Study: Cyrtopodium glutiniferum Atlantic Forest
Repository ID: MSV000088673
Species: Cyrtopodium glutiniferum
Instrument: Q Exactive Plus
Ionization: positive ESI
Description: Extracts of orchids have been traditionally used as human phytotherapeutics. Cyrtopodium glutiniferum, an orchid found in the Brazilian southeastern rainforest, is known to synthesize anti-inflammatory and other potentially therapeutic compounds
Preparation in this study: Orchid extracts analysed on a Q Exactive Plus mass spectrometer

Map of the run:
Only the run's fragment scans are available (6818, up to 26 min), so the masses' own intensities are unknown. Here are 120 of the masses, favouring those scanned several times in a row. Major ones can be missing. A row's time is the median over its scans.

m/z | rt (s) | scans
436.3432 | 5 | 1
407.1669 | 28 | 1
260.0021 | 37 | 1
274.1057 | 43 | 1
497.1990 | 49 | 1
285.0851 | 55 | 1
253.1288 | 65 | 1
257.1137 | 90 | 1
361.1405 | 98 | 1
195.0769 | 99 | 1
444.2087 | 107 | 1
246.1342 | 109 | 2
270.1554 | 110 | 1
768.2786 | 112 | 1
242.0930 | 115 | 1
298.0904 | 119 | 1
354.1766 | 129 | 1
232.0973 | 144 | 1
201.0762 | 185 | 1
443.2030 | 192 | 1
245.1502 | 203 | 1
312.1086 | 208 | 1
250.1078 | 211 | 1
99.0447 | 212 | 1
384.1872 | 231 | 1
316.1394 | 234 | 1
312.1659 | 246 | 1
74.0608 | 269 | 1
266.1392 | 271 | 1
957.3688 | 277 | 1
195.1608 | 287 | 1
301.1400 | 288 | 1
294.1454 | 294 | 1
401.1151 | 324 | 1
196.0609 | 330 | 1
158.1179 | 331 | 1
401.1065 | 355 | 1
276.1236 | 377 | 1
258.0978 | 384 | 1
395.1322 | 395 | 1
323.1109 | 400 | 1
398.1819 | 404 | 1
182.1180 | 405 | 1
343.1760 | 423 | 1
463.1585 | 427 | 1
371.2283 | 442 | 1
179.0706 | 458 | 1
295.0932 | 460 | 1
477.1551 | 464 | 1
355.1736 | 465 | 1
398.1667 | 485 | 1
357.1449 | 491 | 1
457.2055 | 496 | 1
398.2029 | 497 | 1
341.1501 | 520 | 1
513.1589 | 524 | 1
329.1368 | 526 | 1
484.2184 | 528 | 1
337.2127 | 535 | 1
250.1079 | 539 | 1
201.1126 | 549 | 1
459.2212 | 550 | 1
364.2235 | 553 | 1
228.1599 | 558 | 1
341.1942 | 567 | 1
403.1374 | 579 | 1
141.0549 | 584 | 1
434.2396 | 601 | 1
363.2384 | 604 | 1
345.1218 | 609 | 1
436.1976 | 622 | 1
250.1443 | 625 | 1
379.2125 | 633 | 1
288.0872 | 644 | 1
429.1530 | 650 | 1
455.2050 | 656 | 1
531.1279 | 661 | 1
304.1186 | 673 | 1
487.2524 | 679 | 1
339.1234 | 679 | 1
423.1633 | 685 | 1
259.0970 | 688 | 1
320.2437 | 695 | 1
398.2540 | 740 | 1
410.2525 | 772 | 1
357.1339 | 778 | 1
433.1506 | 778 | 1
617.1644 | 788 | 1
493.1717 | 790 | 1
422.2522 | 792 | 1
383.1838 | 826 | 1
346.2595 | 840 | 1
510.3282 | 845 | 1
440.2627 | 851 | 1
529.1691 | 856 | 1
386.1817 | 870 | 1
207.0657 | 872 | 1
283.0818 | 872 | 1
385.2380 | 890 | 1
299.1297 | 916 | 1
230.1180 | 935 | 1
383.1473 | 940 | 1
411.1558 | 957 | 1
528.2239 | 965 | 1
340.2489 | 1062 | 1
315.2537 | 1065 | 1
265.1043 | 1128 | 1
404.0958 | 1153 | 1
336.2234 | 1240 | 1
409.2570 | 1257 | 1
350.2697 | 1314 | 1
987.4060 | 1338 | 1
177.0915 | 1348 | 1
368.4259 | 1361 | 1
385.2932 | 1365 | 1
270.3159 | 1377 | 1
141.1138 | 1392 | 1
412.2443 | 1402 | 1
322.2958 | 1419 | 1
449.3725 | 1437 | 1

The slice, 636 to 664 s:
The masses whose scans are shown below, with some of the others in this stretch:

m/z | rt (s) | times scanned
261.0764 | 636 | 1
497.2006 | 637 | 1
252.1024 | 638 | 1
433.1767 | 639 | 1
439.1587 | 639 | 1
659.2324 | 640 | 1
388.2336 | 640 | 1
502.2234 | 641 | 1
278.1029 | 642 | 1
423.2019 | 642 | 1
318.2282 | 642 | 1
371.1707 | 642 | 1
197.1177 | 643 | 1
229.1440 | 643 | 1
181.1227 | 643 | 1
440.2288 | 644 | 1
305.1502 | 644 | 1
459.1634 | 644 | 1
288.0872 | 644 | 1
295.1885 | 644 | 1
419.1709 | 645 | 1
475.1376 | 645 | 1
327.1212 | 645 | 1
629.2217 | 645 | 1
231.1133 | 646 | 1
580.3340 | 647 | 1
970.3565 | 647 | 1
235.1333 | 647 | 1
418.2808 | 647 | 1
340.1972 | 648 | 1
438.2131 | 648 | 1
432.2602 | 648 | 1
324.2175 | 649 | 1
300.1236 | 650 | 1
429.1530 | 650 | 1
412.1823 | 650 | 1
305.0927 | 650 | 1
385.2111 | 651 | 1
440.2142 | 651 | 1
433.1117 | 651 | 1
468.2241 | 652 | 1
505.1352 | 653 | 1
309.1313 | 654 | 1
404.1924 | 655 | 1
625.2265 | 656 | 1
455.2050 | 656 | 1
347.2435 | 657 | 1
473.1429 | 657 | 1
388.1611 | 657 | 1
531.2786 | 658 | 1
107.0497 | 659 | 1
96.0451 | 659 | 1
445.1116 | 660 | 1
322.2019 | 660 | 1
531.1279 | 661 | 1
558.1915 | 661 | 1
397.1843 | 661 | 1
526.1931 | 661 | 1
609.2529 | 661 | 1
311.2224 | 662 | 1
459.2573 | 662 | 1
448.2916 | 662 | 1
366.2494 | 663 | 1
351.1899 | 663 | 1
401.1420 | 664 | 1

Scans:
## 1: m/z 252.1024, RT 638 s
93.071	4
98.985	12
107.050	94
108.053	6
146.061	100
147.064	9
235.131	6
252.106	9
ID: Ion C16H14NO2+, likely [M+H]+ of C16H13NO2; structure open.
Peaks:
146.061 = C9H8NO+
107.050 = C7H7O+
93.071 = C7H9+
Chance of each structure for C16H13NO2 [M+H]+:
1-[(4-hydroxyphenyl)methyl]indole-3-carbaldehyde, O=Cc1cn(Cc2ccc(O)cc2)c2ccccc12 0.10
none of these 0.90

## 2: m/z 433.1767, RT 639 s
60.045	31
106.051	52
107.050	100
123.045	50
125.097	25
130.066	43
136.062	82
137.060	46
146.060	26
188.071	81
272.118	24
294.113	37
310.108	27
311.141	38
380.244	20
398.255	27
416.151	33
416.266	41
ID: Ion C25H25N2O5+, likely [M+H]+ of C25H24N2O5; structure open.
Peaks:
416.151 = C25H22NO5+
311.141 = C18H19N2O3+
310.108 = C18H16NO4+
294.113 = C18H16NO3+
272.118 = C15H16N2O3+•
188.071 = C11H10NO2+
146.060 = C9H8NO+
137.060 = C8H9O2+
130.066 = C9H8N+
125.097 = C8H13O+
123.045 = C7H7O2+
107.050 = C7H7O+
106.051 = C3H8NO3+
60.045 = C2H6NO+

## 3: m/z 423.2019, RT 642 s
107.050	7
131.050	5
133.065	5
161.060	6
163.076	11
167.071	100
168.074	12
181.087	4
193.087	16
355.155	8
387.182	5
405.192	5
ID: [M+H]+ of C22H30O8; best candidate, uncertain: 5,5'-Dimethoxysecoisolariciresinol, COc1cc(CC(CO)C(CO)Cc2cc(OC)c(O)c(OC)c2)cc(OC)c1O. Class: Dibenzylbutane lignans.
Peaks:
405.192 = C22H29O7+
387.182 = C22H27O6+
355.155 = C21H23O5+
193.087 = C11H13O3+
181.087 = C10H13O3+
167.071 = C9H11O3+
163.076 = C10H11O2+
161.060 = C10H9O2+
133.065 = C9H9O+
131.050 = C9H7O+
107.050 = C7H7O+
Chance of each structure for C22H30O8 [M+H]+:
5,5'-Dimethoxysecoisolariciresinol, COc1cc(CC(CO)C(CO)Cc2cc(OC)c(O)c(OC)c2)cc(OC)c1O 0.56
none of these 0.44

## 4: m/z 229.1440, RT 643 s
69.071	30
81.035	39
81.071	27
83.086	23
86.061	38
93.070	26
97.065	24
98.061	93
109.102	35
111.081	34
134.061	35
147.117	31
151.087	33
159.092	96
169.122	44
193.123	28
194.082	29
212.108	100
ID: Ion C12H21O4+, likely [M+H]+ of C12H20O4; structure open.
Peaks:
193.123 = C12H17O2+
169.122 = C10H17O2+
147.117 = C11H15+
111.081 = C7H11O+
109.102 = C8H13+
97.065 = C6H9O+
93.070 = C7H9+
83.086 = C6H11+
81.071 = C6H9+
81.035 = C5H5O+
69.071 = C5H9+

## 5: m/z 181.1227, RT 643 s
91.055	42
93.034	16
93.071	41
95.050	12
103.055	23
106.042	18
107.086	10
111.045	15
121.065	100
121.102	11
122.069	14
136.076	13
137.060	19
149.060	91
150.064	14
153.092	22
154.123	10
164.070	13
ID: Ion C11H17O2+, likely [M+H]+ of C11H16O2; structure open.
Peaks:
153.092 = C9H13O2+
137.060 = C8H9O2+
121.102 = C9H13+
121.065 = C8H9O+
111.045 = C6H7O2+
107.086 = C8H11+
106.042 = C7H6O+•
103.055 = C8H7+
95.050 = C6H7O+
93.071 = C7H9+
93.034 = C6H5O+
91.055 = C7H7+

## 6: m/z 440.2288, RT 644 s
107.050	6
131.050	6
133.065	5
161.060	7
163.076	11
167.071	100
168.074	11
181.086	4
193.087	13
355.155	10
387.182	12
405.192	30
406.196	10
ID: Elutes with scan 3, and the two masses fit one molecule, C22H30O8, as [M+H]+ there and [M+NH4]+ here. [M+NH4]+ of C22H30O8; best candidate, uncertain: 5,5'-Dimethoxysecoisolariciresinol, COc1cc(CC(CO)C(CO)Cc2cc(OC)c(O)c(OC)c2)cc(OC)c1O. Class: Dibenzylbutane lignans.
Peaks:
405.192 = C22H29O7+
387.182 = C22H27O6+
355.155 = C21H23O5+
193.087 = C11H13O3+
181.086 = C10H13O3+
167.071 = C9H11O3+
163.076 = C10H11O2+
161.060 = C10H9O2+
133.065 = C9H9O+
131.050 = C9H7O+
107.050 = C7H7O+
Chance of each structure for C22H30O8 [M+NH4]+:
5,5'-Dimethoxysecoisolariciresinol, COc1cc(CC(CO)C(CO)Cc2cc(OC)c(O)c(OC)c2)cc(OC)c1O 0.52
none of these 0.48

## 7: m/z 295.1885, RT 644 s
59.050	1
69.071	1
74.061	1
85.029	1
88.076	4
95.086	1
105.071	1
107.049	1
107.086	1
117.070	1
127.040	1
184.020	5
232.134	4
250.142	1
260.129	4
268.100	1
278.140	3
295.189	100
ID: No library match. No confident formula. Low-mass fragments fit 95.086 C7H11+, 88.076 C4H10NO+, 85.029 C4H5O2+, 74.061 C3H8NO+, 69.071 C5H9+.

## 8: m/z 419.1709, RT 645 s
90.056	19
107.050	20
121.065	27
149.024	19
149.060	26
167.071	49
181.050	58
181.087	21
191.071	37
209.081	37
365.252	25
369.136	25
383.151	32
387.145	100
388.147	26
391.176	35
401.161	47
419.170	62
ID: Ion C22H27O8+, likely [M+H]+ of C22H26O8; structure open.
Peaks:
419.170 = precursor
401.161 = C22H25O7+
391.176 = C21H27O7+
387.145 = C21H23O7+
383.151 = C22H23O6+
209.081 = C11H13O4+
191.071 = C11H11O3+
181.087 = C10H13O3+
181.050 = C9H9O4+
167.071 = C9H11O3+
149.060 = C9H9O2+
149.024 = C8H5O3+
121.065 = C8H9O+
107.050 = C7H7O+
Chance of each structure for C22H26O8 [M+H]+:
syringaresinol, COc1cc(C2OCC3C(c4cc(OC)c(O)c(OC)c4)OCC23)cc(OC)c1O 0.10
none of these 0.90

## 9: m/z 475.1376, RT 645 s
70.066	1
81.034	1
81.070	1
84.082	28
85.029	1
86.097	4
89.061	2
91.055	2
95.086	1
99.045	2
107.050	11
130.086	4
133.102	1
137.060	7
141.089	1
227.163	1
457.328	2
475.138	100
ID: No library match. No confident formula. Low-mass fragments fit 107.050 C7H7O+, 99.045 C5H7O2+, 91.055 C7H7+, 89.061 C4H9O2+, 86.097 C5H12N+, 84.082 C5H10N+.

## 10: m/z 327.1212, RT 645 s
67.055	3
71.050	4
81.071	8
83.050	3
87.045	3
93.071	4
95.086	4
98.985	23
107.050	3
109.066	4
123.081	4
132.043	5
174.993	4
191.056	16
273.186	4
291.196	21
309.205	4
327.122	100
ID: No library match. No confident formula. Low-mass fragments fit 123.081 C8H11O+, 109.066 C7H9O+, 107.050 C7H7O+, 95.086 C7H11+, 93.071 C7H9+, 87.045 C4H7O2+, 83.050 C5H7O+, 81.071 C6H9+.

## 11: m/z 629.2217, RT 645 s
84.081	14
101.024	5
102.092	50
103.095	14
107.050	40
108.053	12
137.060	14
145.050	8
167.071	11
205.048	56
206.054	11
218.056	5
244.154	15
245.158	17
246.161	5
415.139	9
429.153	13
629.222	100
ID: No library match. No confident formula. Low-mass fragments fit 145.050 C6H9O4+, 137.060 C8H9O2+, 107.050 C7H7O+, 102.092 C5H12NO+, 101.024 C4H5O3+, 84.081 C5H10N+.

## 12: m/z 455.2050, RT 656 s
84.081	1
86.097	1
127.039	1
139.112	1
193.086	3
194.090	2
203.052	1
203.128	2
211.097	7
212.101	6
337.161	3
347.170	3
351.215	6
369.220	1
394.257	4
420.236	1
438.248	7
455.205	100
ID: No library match. No confident formula. Low-mass fragments fit 84.081 C5H10N+.

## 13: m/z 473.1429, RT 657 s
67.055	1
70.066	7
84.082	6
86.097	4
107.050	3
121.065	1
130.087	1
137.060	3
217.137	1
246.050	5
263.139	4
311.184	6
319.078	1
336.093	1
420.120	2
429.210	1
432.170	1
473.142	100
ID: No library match. No confident formula. Low-mass fragments fit 137.060 C8H9O2+, 130.087 C6H12NO2+, 121.065 C8H9O+, 107.050 C7H7O+, 86.097 C5H12N+, 84.082 C5H10N+.

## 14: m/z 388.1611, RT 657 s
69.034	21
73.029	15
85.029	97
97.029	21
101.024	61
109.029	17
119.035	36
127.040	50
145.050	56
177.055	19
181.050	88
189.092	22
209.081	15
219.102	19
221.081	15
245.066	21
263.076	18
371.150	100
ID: Ion C17H26NO9+, likely [M+NH4]+ of C17H22O9; structure open.
Peaks:
245.066 = C10H13O7+
219.102 = C13H15O3+
209.081 = C11H13O4+
189.092 = C12H13O2+
181.050 = C9H9O4+
177.055 = C10H9O3+
145.050 = C6H9O4+
127.040 = C6H7O3+
119.035 = C4H7O4+
109.029 = C6H5O2+
101.024 = C4H5O3+
97.029 = C5H5O2+
85.029 = C4H5O2+
73.029 = C3H5O2+
69.034 = C4H5O+

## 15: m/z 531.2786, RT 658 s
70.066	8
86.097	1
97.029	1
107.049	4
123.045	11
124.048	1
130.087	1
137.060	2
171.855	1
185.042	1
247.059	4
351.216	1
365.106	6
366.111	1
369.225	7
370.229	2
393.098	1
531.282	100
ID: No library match. No confident formula. Low-mass fragments fit 130.087 C6H12NO2+, 123.045 C7H7O2+, 107.049 C7H7O+, 97.029 C5H5O2+, 86.097 C5H12N+, 70.066 C4H8N+.

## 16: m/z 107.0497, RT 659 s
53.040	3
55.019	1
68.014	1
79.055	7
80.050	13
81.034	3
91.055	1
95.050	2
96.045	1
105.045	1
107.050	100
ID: Composition C7H7O+; not identified further.
Peaks:
81.034 = C5H5O+
79.055 = C6H7+
55.019 = C3H3O+
53.040 = C4H5+

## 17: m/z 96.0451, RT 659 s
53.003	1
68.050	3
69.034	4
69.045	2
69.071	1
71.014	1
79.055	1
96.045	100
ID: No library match. No confident formula. Losses from the precursor: HCN to 69.034, CO to 68.050.

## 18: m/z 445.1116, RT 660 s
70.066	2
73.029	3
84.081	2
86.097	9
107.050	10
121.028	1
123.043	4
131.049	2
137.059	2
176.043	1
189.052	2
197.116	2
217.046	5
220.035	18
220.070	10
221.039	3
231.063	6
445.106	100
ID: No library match. No confident formula. Low-mass fragments fit 107.050 C7H7O+, 86.097 C5H12N+, 84.081 C5H10N+, 73.029 C3H5O2+, 70.066 C4H8N+.

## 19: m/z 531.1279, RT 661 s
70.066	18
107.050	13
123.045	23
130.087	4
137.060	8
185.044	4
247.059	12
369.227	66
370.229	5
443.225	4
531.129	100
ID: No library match. No confident formula. Low-mass fragments fit 130.087 C6H12NO2+, 123.045 C7H7O2+, 107.050 C7H7O+, 70.066 C4H8N+.

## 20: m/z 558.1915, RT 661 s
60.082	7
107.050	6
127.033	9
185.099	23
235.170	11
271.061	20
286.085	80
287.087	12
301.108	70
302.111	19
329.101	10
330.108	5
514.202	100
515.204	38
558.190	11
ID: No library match. Ranked ion formulas (unconfirmed): C27H32N3O8S+ 0.24. Losses from the precursor: CO2 to 514.202. Low-mass fragments fit 107.050 C7H7O+, 60.082 C3H10N+.

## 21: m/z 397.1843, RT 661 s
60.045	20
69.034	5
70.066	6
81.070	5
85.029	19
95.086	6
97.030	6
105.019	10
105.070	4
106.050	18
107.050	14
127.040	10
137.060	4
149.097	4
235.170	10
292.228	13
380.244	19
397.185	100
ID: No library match. No confident formula. Low-mass fragments fit 149.097 C10H13O+, 137.060 C8H9O2+, 127.040 C6H7O3+, 107.050 C7H7O+, 106.050 C3H8NO3+, 105.070 C8H9+, 105.019 C3H5O4+, 95.086 C7H11+, 81.070 C6H9+, 69.034 C4H5O+.

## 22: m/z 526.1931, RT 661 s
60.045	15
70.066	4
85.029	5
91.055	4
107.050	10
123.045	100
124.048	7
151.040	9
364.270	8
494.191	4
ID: Ion C24H32NO12+, likely [M+NH4]+ of C24H28O12; structure open.
Peaks:
151.040 = C8H7O3+
123.045 = C7H7O2+
107.050 = C7H7O+
91.055 = C7H7+
85.029 = C4H5O2+

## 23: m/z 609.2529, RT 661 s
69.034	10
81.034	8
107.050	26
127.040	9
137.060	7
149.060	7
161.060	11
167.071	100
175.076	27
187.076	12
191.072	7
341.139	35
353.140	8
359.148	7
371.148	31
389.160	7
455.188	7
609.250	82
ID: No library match. No confident formula. Low-mass fragments fit 127.040 C6H7O3+, 107.050 C7H7O+, 81.034 C5H5O+.

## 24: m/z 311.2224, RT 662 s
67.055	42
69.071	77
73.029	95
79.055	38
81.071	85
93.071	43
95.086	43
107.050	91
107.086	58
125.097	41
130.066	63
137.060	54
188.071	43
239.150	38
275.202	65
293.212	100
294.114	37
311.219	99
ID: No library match. No confident formula. Losses from the precursor: H2O to 293.212, 2 H2O to 275.202. Low-mass fragments fit 137.060 C8H9O2+, 130.066 C9H8N+, 125.097 C8H13O+, 107.086 C8H11+, 107.050 C7H7O+, 95.086 C7H11+, 93.071 C7H9+, 81.071 C6H9+, 79.055 C6H7+.

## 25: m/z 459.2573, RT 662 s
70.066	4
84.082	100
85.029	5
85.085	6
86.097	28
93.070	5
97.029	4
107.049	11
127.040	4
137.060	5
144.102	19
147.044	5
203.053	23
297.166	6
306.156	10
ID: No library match. No confident formula. Low-mass fragments fit 144.102 C7H14NO2+, 107.049 C7H7O+, 93.070 C7H9+, 86.097 C5H12N+, 84.082 C5H10N+.

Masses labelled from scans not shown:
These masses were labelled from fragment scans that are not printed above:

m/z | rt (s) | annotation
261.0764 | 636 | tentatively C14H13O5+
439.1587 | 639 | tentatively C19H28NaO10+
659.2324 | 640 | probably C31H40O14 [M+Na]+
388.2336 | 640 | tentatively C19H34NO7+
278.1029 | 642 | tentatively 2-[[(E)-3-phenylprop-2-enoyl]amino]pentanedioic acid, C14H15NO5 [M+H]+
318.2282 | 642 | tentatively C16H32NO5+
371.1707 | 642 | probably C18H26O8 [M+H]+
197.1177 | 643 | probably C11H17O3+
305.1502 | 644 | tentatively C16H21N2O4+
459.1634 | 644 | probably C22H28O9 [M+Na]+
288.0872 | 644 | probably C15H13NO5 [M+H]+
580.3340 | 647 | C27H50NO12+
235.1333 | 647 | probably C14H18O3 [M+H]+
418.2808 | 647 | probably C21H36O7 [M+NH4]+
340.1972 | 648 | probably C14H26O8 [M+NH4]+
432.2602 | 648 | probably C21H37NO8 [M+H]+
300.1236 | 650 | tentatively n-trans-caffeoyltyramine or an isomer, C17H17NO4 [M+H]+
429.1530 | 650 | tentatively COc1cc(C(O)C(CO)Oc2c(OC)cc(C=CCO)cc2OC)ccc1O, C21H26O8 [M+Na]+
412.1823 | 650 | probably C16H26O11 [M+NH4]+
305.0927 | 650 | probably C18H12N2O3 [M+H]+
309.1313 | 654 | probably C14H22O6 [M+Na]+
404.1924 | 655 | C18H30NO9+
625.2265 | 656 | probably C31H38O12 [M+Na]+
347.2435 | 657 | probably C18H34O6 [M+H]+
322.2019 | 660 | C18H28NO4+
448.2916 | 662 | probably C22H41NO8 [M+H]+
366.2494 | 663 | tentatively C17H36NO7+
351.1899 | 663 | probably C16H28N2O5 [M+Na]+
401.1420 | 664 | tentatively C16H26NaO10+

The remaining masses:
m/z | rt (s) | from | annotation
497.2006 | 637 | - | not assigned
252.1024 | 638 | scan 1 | probably C16H13NO2 [M+H]+
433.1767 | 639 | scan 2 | probably C25H24N2O5 [M+H]+
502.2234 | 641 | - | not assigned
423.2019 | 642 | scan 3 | tentatively 5,5'-Dimethoxysecoisolariciresinol, C22H30O8 [M+H]+
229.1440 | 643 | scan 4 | probably C12H20O4 [M+H]+
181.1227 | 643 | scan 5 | probably C11H16O2 [M+H]+
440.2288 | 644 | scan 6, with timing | probably [M+NH4]+ of the molecule that gives 423.2019 (tentatively 5,5'-Dimethoxysecoisolariciresinol)
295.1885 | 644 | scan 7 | not assigned
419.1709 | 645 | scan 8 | probably C22H26O8 [M+H]+
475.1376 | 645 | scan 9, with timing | probably [M+K]+ of the molecule that gives 459.1634 (C22H28O9)
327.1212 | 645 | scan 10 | not assigned
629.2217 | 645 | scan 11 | not assigned
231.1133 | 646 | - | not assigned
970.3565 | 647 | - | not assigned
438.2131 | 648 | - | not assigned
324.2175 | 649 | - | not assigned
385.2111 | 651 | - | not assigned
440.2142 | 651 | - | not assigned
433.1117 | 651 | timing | probably [M+K]+ of the molecule that gives 412.1823 (C16H26O11)
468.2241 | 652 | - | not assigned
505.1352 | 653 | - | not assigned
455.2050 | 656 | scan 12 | not assigned
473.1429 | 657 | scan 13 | not assigned
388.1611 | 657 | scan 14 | probably C17H22O9 [M+NH4]+
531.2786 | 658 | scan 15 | not assigned
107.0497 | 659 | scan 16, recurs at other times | C7H7O+ (perhaps background, or a peak's tail)
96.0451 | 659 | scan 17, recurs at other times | not assigned (perhaps background, or a peak's tail)
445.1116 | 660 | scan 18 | not assigned
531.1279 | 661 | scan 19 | not assigned
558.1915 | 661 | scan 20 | not assigned
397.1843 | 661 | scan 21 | not assigned
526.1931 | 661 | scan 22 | probably C24H28O12 [M+NH4]+
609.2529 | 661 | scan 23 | not assigned
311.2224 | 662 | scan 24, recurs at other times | not assigned (perhaps background, or a peak's tail)
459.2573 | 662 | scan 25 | not assigned

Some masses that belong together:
- At 642 s, 2 masses probably come from one molecule, tentatively 5,5'-Dimethoxysecoisolariciresinol (C22H30O8): 423.2019 [M+H]+ and 440.2288 [M+NH4]+.
- At 644 s, 2 masses probably come from one molecule, C22H28O9: 459.1634 [M+Na]+ and 475.1376 [M+K]+.
- At 650 s, 2 masses probably come from one molecule, C16H26O11: 412.1823 [M+NH4]+ and 433.1117 [M+K]+.